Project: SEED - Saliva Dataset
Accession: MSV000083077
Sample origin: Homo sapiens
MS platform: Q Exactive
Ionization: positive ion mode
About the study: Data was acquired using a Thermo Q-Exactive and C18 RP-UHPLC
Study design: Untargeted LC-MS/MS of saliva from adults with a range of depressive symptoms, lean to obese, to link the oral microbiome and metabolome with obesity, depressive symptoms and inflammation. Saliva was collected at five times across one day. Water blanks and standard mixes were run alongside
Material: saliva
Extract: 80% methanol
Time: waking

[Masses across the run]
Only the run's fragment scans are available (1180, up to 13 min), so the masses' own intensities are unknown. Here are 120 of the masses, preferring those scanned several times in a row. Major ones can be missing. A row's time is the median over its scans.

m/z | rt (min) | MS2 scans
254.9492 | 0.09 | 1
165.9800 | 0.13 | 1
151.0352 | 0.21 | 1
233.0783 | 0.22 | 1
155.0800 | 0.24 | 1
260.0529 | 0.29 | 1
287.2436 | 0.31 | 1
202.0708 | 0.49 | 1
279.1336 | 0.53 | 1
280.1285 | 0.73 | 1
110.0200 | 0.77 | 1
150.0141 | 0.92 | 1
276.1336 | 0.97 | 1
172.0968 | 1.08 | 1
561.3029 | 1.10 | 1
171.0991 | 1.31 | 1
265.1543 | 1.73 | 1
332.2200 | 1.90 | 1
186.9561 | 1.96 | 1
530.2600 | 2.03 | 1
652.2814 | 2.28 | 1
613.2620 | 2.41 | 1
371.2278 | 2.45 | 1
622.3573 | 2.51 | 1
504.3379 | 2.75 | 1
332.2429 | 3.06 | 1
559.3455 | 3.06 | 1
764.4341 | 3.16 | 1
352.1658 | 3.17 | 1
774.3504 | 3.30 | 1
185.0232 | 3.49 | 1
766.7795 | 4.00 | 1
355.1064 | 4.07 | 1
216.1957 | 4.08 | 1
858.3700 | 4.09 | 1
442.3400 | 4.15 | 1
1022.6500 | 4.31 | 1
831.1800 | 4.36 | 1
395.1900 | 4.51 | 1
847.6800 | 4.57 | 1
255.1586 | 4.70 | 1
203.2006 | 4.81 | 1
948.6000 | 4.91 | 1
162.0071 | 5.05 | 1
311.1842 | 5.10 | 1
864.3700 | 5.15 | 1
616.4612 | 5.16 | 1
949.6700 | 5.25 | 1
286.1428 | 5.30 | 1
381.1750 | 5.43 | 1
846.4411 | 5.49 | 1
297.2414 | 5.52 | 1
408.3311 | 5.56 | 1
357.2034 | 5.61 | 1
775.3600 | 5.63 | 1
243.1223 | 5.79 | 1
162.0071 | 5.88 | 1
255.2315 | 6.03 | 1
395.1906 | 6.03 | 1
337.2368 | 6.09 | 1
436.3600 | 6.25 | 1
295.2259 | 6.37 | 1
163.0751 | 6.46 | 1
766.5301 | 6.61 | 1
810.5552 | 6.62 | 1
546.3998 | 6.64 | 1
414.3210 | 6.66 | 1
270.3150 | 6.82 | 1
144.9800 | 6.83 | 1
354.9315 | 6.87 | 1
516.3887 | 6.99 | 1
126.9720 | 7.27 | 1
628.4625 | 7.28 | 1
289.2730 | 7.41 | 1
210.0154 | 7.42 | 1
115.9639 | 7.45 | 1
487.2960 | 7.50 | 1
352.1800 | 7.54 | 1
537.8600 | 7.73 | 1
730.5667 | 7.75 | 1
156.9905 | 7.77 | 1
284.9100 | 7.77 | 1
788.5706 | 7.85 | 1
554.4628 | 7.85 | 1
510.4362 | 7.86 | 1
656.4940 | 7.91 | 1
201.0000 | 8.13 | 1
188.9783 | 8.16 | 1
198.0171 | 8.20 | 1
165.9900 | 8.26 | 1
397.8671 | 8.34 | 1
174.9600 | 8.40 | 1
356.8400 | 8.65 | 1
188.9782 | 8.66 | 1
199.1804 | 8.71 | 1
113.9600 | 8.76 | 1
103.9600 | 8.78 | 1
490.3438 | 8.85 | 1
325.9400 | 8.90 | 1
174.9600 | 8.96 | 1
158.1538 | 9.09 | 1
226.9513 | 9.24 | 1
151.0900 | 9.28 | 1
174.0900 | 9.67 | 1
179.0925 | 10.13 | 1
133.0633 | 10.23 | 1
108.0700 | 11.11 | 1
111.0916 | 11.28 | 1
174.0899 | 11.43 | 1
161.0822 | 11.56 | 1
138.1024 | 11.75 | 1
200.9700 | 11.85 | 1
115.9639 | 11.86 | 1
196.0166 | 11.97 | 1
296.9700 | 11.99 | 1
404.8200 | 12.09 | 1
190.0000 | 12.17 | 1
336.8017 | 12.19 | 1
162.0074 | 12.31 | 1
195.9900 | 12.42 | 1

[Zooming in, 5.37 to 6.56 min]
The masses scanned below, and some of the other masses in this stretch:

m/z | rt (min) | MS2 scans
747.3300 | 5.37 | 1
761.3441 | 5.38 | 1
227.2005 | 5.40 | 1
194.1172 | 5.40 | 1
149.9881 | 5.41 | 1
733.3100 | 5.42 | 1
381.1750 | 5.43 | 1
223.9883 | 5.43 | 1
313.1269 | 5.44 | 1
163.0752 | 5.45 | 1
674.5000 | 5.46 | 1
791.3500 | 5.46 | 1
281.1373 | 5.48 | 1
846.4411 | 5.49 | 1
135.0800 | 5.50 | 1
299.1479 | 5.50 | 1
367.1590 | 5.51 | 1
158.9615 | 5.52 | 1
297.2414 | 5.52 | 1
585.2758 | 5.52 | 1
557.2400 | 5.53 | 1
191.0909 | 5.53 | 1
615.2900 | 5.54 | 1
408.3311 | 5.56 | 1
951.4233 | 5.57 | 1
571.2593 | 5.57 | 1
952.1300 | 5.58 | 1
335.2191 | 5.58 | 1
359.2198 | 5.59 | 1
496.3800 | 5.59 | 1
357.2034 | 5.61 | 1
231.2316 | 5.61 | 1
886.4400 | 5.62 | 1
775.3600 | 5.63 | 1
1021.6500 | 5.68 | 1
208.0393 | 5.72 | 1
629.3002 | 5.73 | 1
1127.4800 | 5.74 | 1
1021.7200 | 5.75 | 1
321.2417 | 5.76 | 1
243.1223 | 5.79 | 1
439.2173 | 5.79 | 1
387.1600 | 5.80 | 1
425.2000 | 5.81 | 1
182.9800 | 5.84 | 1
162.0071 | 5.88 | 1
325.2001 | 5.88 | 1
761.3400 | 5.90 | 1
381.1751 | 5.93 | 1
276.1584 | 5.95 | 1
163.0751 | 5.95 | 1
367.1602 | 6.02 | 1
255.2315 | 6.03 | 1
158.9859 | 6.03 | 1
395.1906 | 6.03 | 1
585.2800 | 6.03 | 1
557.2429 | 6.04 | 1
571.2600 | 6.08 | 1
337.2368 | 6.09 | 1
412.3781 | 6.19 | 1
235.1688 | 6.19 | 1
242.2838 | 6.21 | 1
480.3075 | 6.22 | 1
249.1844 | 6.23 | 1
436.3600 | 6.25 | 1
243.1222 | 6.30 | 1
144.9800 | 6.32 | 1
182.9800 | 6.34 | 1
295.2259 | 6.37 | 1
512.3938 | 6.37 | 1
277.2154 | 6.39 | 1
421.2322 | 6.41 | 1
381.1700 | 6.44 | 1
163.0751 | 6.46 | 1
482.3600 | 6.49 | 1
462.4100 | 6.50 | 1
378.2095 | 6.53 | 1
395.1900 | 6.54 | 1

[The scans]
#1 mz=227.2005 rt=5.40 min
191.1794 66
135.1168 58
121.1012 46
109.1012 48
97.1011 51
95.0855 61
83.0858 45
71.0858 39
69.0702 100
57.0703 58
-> Ion formula C14H27O2+; adduct and structure open.
Fragment ions: m/z 191.1794 C14H23+ (2 H2O lost) | m/z 121.1012 C9H13+ | m/z 109.1012 C8H13+ | m/z 97.1011 C7H13+ | m/z 95.0855 C7H11+ | m/z 83.0858 C6H11+ | m/z 71.0858 C5H11+ | m/z 69.0702 C5H9+ | m/z 57.0703 C4H9+

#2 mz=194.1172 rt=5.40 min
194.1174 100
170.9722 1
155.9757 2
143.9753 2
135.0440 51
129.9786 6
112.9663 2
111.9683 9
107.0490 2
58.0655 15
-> C11H16NO2+; most likely C11H15NO2 as [M+H]+. No structure assigned. A better scan would help confirm this.
Fragment ions: m/z 194.1174 C11H16NO2+ precursor | m/z 135.0440 C8H7O2+ (C3H9N lost) | m/z 58.0655 C3H8N+

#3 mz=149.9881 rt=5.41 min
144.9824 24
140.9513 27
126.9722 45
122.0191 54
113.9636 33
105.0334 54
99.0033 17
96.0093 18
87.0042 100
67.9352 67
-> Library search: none. No confident formula.

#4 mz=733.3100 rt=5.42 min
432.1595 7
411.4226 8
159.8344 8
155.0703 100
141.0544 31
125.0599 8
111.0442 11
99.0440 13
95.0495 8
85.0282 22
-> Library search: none. Formula candidates: C34H53O15S+, score 0.26; C43H45N2O9+, score 0.11. By mass alone: 155.0703 C8H11O3+, 125.0599 C7H9O2+, 111.0442 C6H7O2+, 99.0440 C5H7O2+, 95.0495 C6H7O+, 85.0282 C4H5O2+.

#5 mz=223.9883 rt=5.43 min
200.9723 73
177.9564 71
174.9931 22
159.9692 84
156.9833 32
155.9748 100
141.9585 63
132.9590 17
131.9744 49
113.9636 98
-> Reads as inorganic or metal-containing ion.

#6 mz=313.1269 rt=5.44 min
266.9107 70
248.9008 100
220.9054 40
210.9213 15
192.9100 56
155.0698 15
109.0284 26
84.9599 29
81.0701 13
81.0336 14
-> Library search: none. No confident formula. By mass alone: 109.0284 C6H5O2+, 81.0701 C6H9+, 81.0336 C5H5O+.

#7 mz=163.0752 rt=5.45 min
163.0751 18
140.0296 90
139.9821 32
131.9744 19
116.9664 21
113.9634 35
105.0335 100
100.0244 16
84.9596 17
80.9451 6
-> Ion formula C10H11O2+; adduct and structure open. Some main peaks are unassigned, so the spectrum may be mixed.

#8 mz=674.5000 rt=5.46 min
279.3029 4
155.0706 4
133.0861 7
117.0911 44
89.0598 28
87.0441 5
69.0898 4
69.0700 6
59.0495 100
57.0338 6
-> Likely PPG (11), CC(O)COC(C)COC(C)COC(C)COC(C)COC(C)COC(C)COC(C)COC(C)COC(C)COC(C)CO (C33H68O12, [M+NH4]+). Class: Organooxygen compounds.
Fragment ions: m/z 155.0706 C8H11O3+ | m/z 133.0861 C6H13O3+ | m/z 117.0911 C6H13O2+ | m/z 89.0598 C4H9O2+ (piece *COC(C)CO) | m/z 87.0441 C4H7O2+ | m/z 69.0700 C5H9+ | m/z 59.0495 C3H7O+ | m/z 57.0338 C3H5O+
Possible structures for C33H68O12 [M+NH4]+ (probability): PPG (11), CC(O)COC(C)COC(C)COC(C)COC(C)COC(C)COC(C)COC(C)COC(C)COC(C)COC(C)CO 89% | other 11%

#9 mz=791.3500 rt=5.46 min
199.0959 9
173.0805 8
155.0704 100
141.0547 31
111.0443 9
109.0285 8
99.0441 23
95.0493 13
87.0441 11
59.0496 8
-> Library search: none. No confident formula. By mass alone: 155.0704 C8H11O3+, 141.0547 C7H9O3+, 111.0443 C6H7O2+, 109.0285 C6H5O2+, 99.0441 C5H7O2+, 95.0493 C6H7O+, 87.0441 C4H7O2+, 59.0496 C3H7O+.

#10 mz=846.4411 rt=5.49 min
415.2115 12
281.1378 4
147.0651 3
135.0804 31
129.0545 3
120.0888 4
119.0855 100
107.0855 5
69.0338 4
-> Best ion formula, uncertain: C48H64NO12+. Another ion of the same compound would help confirm this.
Fragment ions: m/z 415.2115 C24H31O6+ | m/z 281.1378 C15H21O5+ | m/z 135.0804 C9H11O+ | m/z 119.0855 C9H11+ | m/z 107.0855 C8H11+

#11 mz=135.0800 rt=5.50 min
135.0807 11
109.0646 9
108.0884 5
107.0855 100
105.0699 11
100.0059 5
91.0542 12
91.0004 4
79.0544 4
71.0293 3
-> C9H11O+; most likely C9H10O as [M+H]+. No structure assigned. Class: Benzene and substituted derivatives.
Fragment ions: m/z 135.0807 C9H11O+ precursor | m/z 109.0646 C7H9O+ (C2H2 lost) | m/z 107.0855 C8H11+ (CO lost) | m/z 105.0699 C8H9+ (CH2O lost) | m/z 91.0542 C7H7+ (C2H4O lost) | m/z 79.0544 C6H7+ (C3H4O lost)
Possible structures for C9H10O [M+H]+ (probability): 3,4-Dimethylbenzaldehyde, Cc1ccc(C=O)cc1C 15% | 2,4-Dimethylbenzaldehyde, Cc1ccc(C=O)c(C)c1 7% | 3,5-Dimethylbenzaldehyde, Cc1cc(C)cc(C=O)c1 4% | other 74%

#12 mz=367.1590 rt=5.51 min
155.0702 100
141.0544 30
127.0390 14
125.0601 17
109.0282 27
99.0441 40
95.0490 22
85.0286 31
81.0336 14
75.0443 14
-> Best ion formula, uncertain: C15H27O10+.
Fragment ions: m/z 155.0702 C8H11O3+ | m/z 141.0544 C7H9O3+ | m/z 127.0390 C6H7O3+ | m/z 125.0601 C7H9O2+ | m/z 109.0282 C6H5O2+ | m/z 99.0441 C5H7O2+ | m/z 95.0490 C6H7O+ | m/z 85.0286 C4H5O2+ | m/z 81.0336 C5H5O+ | m/z 75.0443 C3H7O2+

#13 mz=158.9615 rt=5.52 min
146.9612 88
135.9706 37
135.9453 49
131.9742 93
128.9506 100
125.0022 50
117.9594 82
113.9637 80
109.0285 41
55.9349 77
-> Reads as salt cluster ion.

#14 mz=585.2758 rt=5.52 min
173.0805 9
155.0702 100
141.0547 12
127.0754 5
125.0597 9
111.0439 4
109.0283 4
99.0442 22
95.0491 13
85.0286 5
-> Best ion formula, uncertain: C25H45O15+.
Fragment ions: m/z 173.0805 C8H13O4+ | m/z 155.0702 C8H11O3+ | m/z 141.0547 C7H9O3+ | m/z 127.0754 C7H11O2+ | m/z 125.0597 C7H9O2+ | m/z 111.0439 C6H7O2+ | m/z 109.0283 C6H5O2+ | m/z 99.0442 C5H7O2+ | m/z 95.0491 C6H7O+ | m/z 85.0286 C4H5O2+

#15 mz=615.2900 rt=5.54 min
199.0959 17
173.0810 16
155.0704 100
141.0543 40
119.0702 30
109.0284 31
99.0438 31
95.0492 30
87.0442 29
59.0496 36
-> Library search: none. Formula candidates: C32H43N2O10+, score 0.15. By mass alone: 155.0704 C8H11O3+, 119.0702 C5H11O3+, 109.0284 C6H5O2+, 95.0492 C6H7O+, 87.0442 C4H7O2+, 59.0496 C3H7O+.

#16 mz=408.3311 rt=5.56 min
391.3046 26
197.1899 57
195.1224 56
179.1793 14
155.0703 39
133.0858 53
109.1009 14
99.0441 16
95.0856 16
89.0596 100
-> Formula only (level 4): C21H42O6, [M+NH4]+.
Fragment ions: m/z 391.3046 C21H43O6+ (NH3 lost) | m/z 197.1899 C13H25O+ | m/z 195.1224 C8H19O5+ | m/z 179.1793 C13H23+ | m/z 155.0703 C8H11O3+ | m/z 109.1009 C8H13+ | m/z 99.0441 C5H7O2+ | m/z 95.0856 C7H11+

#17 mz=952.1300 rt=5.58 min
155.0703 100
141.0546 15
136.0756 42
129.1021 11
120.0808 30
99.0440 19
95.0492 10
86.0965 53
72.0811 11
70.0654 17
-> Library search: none. No confident formula. By mass alone: 155.0703 C8H11O3+, 141.0546 C7H9O3+, 136.0756 C8H10NO+, 129.1021 C6H13N2O+, 120.0808 C8H10N+, 99.0440 C5H7O2+, 95.0492 C6H7O+, 86.0965 C5H12N+, 72.0811 C4H10N+, 70.0654 C4H8N+.

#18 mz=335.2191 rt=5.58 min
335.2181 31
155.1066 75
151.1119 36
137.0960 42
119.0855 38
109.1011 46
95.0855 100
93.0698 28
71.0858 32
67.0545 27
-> Ion formula C20H31O4+; adduct and structure open.
Fragment ions: m/z 335.2181 C20H31O4+ precursor | m/z 155.1066 C9H15O2+ | m/z 151.1119 C10H15O+ | m/z 137.0960 C9H13O+ | m/z 119.0855 C9H11+ | m/z 109.1011 C8H13+ | m/z 95.0855 C7H11+ | m/z 93.0698 C7H9+ | m/z 71.0858 C5H11+ | m/z 67.0545 C5H7+

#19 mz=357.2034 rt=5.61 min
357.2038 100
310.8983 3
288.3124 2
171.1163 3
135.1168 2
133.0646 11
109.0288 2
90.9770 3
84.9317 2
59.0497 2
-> Ion formula C20H30NaO4+; adduct and structure open. Another ion of the same compound would help confirm this.
Fragment ions: m/z 357.2038 C20H30NaO4+ precursor | m/z 171.1163 C13H15+ | m/z 135.1168 C10H15+ | m/z 133.0646 C9H9O+ | m/z 109.0288 C6H5O2+ | m/z 59.0497 C3H7O+

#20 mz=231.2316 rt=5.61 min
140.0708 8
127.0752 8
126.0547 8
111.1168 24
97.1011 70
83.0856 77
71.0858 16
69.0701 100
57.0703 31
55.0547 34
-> C14H31O2+; most likely C14H30O2 as [M+H]+. No structure assigned.
Fragment ions: m/z 111.1168 C8H15+ | m/z 97.1011 C7H13+ | m/z 83.0856 C6H11+ | m/z 71.0858 C5H11+ | m/z 69.0701 C5H9+ | m/z 57.0703 C4H9+ | m/z 55.0547 C4H7+

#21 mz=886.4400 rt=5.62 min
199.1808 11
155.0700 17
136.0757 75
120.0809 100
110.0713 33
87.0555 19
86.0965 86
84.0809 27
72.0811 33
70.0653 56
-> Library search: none. No confident formula. By mass alone: 136.0757 C8H10NO+, 120.0809 C8H10N+, 110.0713 C5H8N3+, 87.0555 C3H7N2O+, 86.0965 C5H12N+, 84.0809 C5H10N+, 72.0811 C4H10N+, 70.0653 C4H8N+.

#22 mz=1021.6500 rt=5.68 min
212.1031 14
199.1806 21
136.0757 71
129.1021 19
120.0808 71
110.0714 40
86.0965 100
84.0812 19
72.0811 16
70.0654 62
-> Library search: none. No confident formula. By mass alone: 136.0757 C8H10NO+, 129.1021 C6H13N2O+, 120.0808 C8H10N+, 110.0714 C5H8N3+, 86.0965 C5H12N+, 84.0812 C5H10N+, 72.0811 C4H10N+, 70.0654 C4H8N+.

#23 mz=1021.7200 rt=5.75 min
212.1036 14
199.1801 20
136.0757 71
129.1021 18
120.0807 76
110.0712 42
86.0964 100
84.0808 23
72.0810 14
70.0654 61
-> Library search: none. No confident formula. By mass alone: 136.0757 C8H10NO+, 120.0807 C8H10N+, 110.0712 C5H8N3+, 86.0964 C5H12N+, 84.0808 C5H10N+, 72.0810 C4H10N+, 70.0654 C4H8N+.

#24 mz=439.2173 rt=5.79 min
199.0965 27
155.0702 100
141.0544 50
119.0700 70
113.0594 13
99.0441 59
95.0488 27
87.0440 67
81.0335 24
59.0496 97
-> Best ion formula, uncertain: C19H35O11+.
Fragment ions: m/z 199.0965 C10H15O4+ | m/z 155.0702 C8H11O3+ | m/z 141.0544 C7H9O3+ | m/z 119.0700 C5H11O3+ | m/z 113.0594 C6H9O2+ | m/z 99.0441 C5H7O2+ | m/z 95.0488 C6H7O+ | m/z 87.0440 C4H7O2+ | m/z 81.0335 C5H5O+ | m/z 59.0496 C3H7O+

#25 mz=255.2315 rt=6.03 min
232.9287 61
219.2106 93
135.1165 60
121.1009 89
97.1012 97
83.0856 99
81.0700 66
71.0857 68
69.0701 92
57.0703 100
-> Ion formula C16H31O2+; adduct and structure open. Class: Fatty Acyls.
Fragment ions: m/z 219.2106 C16H27+ (2 H2O lost) | m/z 135.1165 C10H15+ | m/z 121.1009 C9H13+ | m/z 97.1012 C7H13+ | m/z 83.0856 C6H11+ | m/z 81.0700 C6H9+ | m/z 71.0857 C5H11+ | m/z 69.0701 C5H9+ | m/z 57.0703 C4H9+

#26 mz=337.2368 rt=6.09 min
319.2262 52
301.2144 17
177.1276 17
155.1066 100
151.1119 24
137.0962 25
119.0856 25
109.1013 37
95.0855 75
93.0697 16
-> Ion formula C20H33O4+; adduct and structure open.
Fragment ions: m/z 319.2262 C20H31O3+ (H2O lost) | m/z 177.1276 C12H17O+ | m/z 155.1066 C9H15O2+ | m/z 151.1119 C10H15O+ | m/z 137.0962 C9H13O+ | m/z 119.0856 C9H11+ | m/z 109.1013 C8H13+ | m/z 95.0855 C7H11+ | m/z 93.0697 C7H9+

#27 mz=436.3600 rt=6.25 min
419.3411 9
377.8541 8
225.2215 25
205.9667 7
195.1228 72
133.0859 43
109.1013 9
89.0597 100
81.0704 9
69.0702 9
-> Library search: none. No confident formula. By mass alone: 133.0859 C6H13O3+, 109.1013 C8H13+, 89.0597 C4H9O2+, 81.0704 C6H9+, 69.0702 C5H9+.

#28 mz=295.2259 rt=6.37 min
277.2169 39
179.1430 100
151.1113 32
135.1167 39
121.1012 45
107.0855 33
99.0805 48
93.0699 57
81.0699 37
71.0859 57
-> Lipid FA 18:3;O (C18H30O3, [M+H]+), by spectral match. Belongs to fatty acid.
Fragment ions: m/z 277.2169 C18H29O2+ (H2O lost) | m/z 179.1430 C12H19O+ | m/z 151.1113 C10H15O+ | m/z 135.1167 C10H15+ | m/z 121.1012 C9H13+ | m/z 107.0855 C8H11+ | m/z 99.0805 C6H11O+ | m/z 93.0699 C7H9+ | m/z 81.0699 C6H9+ | m/z 71.0859 C5H11+

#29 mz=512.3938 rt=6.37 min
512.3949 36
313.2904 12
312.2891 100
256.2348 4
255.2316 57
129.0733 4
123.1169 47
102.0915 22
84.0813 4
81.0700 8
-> Best ion formula, uncertain: C29H54NO6+.
Fragment ions: m/z 512.3949 C29H54NO6+ precursor | m/z 312.2891 C19H38NO2+ | m/z 255.2316 C16H31O2+ | m/z 123.1169 C9H15+ | m/z 102.0915 C5H12NO+ | m/z 84.0813 C5H10N+ | m/z 81.0700 C6H9+

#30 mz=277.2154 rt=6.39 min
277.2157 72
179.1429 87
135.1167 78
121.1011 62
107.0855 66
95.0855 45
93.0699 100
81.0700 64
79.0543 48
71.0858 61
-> Comes out with scan 28, and together they fit one molecule, C18H30O3, as [M+H]+ there and [M+H-H2O]+ here. The ion is then C18H29O2+.
Fragment ions: m/z 277.2157 C18H29O2+ precursor | m/z 179.1429 C12H19O+ (C6H10O lost) | m/z 135.1167 C10H15+ | m/z 121.1011 C9H13+ | m/z 107.0855 C8H11+ | m/z 95.0855 C7H11+ | m/z 93.0699 C7H9+ | m/z 81.0700 C6H9+ | m/z 79.0543 C6H7+ | m/z 71.0858 C5H11+

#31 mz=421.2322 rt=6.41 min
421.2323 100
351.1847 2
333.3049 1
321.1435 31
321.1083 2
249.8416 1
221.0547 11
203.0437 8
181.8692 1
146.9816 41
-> C18H39NaO7P+; most likely C18H39O7P as [M+Na]+. No structure assigned.
Fragment ions: m/z 421.2323 C18H39NaO7P+ precursor | m/z 321.1435 C12H27NaO6P+ | m/z 321.1083 C11H23NaO7P+ | m/z 221.0547 C6H15NaO5P+ | m/z 203.0437 C6H13NaO4P+ | m/z 146.9816 C2H5NaO4P+
Possible structures for C18H39O7P [M+Na]+ (probability): Tri(butoxyethyl)phosphate, CCCCOCCOP(=O)(OCCOCCCC)OCCOCCCC 17% | other 83%

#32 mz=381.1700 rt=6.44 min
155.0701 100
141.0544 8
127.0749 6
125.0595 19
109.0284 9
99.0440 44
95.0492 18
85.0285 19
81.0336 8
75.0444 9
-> Formula only (level 4): C23H24O5, [M+H]+.
Fragment ions: m/z 155.0701 C8H11O3+ | m/z 141.0544 C7H9O3+ | m/z 127.0749 C7H11O2+ | m/z 125.0595 C7H9O2+ | m/z 109.0284 C6H5O2+ | m/z 99.0440 C5H7O2+ | m/z 95.0492 C6H7O+ | m/z 85.0285 C4H5O2+ | m/z 81.0336 C5H5O+ | m/z 75.0444 C3H7O2+

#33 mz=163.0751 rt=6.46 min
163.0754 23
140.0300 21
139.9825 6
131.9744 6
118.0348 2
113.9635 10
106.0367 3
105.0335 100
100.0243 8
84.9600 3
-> Ion formula C10H11O2+; adduct and structure open.
Fragment ions: m/z 163.0754 C10H11O2+ precursor | m/z 105.0335 C7H5O+ (C3H6O lost)
Possible structures (probability): 3-hydroxypropyl benzoate, O=C(OCCCO)c1ccccc1 as [M+H-H2O]+ 5% | Benzoylacetone, CC(=O)CC(=O)c1ccccc1 as [M+H]+ 5% | Allyl benzoate, C=CCOC(=O)c1ccccc1 as [M+H]+ 4% | other 86%

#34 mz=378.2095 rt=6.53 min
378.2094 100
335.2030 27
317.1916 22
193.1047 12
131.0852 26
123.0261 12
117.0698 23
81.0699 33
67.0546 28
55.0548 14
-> Best ion formula, uncertain: C21H32NO3S+.
Fragment ions: m/z 378.2094 C21H32NO3S+ precursor | m/z 335.2030 C20H31O2S+ (HNCO lost) | m/z 193.1047 C12H17S+ | m/z 131.0852 C10H11+ | m/z 123.0261 C7H7S+ | m/z 117.0698 C9H9+ | m/z 81.0699 C6H9+ | m/z 67.0546 C5H7+ | m/z 55.0548 C4H7+

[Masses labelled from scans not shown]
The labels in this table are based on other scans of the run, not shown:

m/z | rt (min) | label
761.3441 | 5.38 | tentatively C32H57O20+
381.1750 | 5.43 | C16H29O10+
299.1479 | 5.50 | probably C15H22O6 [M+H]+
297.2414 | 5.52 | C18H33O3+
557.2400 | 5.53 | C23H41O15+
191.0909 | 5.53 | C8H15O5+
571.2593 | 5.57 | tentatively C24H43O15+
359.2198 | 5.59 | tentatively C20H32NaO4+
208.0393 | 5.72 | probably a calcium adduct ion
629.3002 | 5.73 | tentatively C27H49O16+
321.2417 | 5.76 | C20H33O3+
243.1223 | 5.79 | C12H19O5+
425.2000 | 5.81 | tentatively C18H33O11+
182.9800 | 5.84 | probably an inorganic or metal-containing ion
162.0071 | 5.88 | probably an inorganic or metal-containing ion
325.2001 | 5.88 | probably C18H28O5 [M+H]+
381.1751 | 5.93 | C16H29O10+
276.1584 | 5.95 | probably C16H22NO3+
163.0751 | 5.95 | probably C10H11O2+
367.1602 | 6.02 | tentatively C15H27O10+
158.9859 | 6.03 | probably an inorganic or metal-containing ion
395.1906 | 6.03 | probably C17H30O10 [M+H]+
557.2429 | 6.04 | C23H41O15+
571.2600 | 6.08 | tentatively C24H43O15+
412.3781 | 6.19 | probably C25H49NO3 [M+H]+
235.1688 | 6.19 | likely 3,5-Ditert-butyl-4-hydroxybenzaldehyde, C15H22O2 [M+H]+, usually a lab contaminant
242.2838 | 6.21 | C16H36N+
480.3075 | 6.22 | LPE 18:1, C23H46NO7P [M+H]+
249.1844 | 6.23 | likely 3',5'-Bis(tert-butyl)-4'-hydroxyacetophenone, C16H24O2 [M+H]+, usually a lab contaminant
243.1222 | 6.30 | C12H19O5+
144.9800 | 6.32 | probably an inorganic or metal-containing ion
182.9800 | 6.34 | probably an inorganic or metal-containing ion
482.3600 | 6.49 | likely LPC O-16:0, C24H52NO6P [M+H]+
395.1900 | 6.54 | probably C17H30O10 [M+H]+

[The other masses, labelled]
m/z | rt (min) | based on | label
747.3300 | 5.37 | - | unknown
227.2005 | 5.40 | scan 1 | C14H27O2+
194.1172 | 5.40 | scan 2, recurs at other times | probably C11H15NO2 [M+H]+ (perhaps background, or a peak's tail)
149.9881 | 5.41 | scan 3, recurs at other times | unknown (perhaps background, or a peak's tail)
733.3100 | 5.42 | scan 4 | unknown
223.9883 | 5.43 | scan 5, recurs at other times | probably an inorganic or metal-containing ion (perhaps background, or a peak's tail)
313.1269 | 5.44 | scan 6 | unknown
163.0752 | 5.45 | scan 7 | probably C10H11O2+ (the spectrum may be mixed)
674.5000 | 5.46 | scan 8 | likely PPG (11), C33H68O12 [M+NH4]+, usually a lab contaminant
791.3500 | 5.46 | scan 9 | unknown
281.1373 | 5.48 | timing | probably [M+H-H2O]+ of the molecule that gives 299.1479 (C15H22O6)
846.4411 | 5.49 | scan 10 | tentatively C48H64NO12+
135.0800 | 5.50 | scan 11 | probably C9H10O [M+H]+
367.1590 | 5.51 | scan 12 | tentatively C15H27O10+
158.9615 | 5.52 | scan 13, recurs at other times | probably a salt cluster ion (perhaps background, or a peak's tail)
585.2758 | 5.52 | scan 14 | tentatively C25H45O15+
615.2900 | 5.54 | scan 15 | unknown
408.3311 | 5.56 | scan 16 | probably C21H42O6 [M+NH4]+
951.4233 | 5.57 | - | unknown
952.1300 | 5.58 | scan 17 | unknown
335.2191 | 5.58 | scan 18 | C20H31O4+
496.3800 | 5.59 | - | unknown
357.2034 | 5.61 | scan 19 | probably C20H30NaO4+
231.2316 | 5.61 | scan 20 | probably C14H30O2 [M+H]+
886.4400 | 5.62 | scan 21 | unknown
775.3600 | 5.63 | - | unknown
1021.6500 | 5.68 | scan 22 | unknown
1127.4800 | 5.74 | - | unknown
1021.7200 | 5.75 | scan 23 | unknown
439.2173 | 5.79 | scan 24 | tentatively C19H35O11+
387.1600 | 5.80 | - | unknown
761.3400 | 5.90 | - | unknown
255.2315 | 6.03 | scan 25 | C16H31O2+
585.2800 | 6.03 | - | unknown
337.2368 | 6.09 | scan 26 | C20H33O4+
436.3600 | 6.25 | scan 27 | unknown
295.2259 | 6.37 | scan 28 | putatively FA 18:3;O, C18H30O3 [M+H]+
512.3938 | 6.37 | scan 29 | tentatively C29H54NO6+
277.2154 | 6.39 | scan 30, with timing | probably [M+H-H2O]+ of the molecule that gives 295.2259 (putatively FA 18:3;O)
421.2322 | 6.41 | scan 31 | probably C18H39O7P [M+Na]+
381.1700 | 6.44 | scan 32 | probably C23H24O5 [M+H]+
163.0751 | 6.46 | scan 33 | C10H11O2+
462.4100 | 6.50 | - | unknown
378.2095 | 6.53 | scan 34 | tentatively C21H32NO3S+

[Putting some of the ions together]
- At 5.50 min, 2 masses probably come from one molecule, C15H22O6: 299.1479 [M+H]+ and 281.1373 [M+H-H2O]+.
- At 6.37 min, 2 masses probably come from one molecule, putatively FA 18:3;O (C18H30O3): 295.2259 [M+H]+ and 277.2154 [M+H-H2O]+.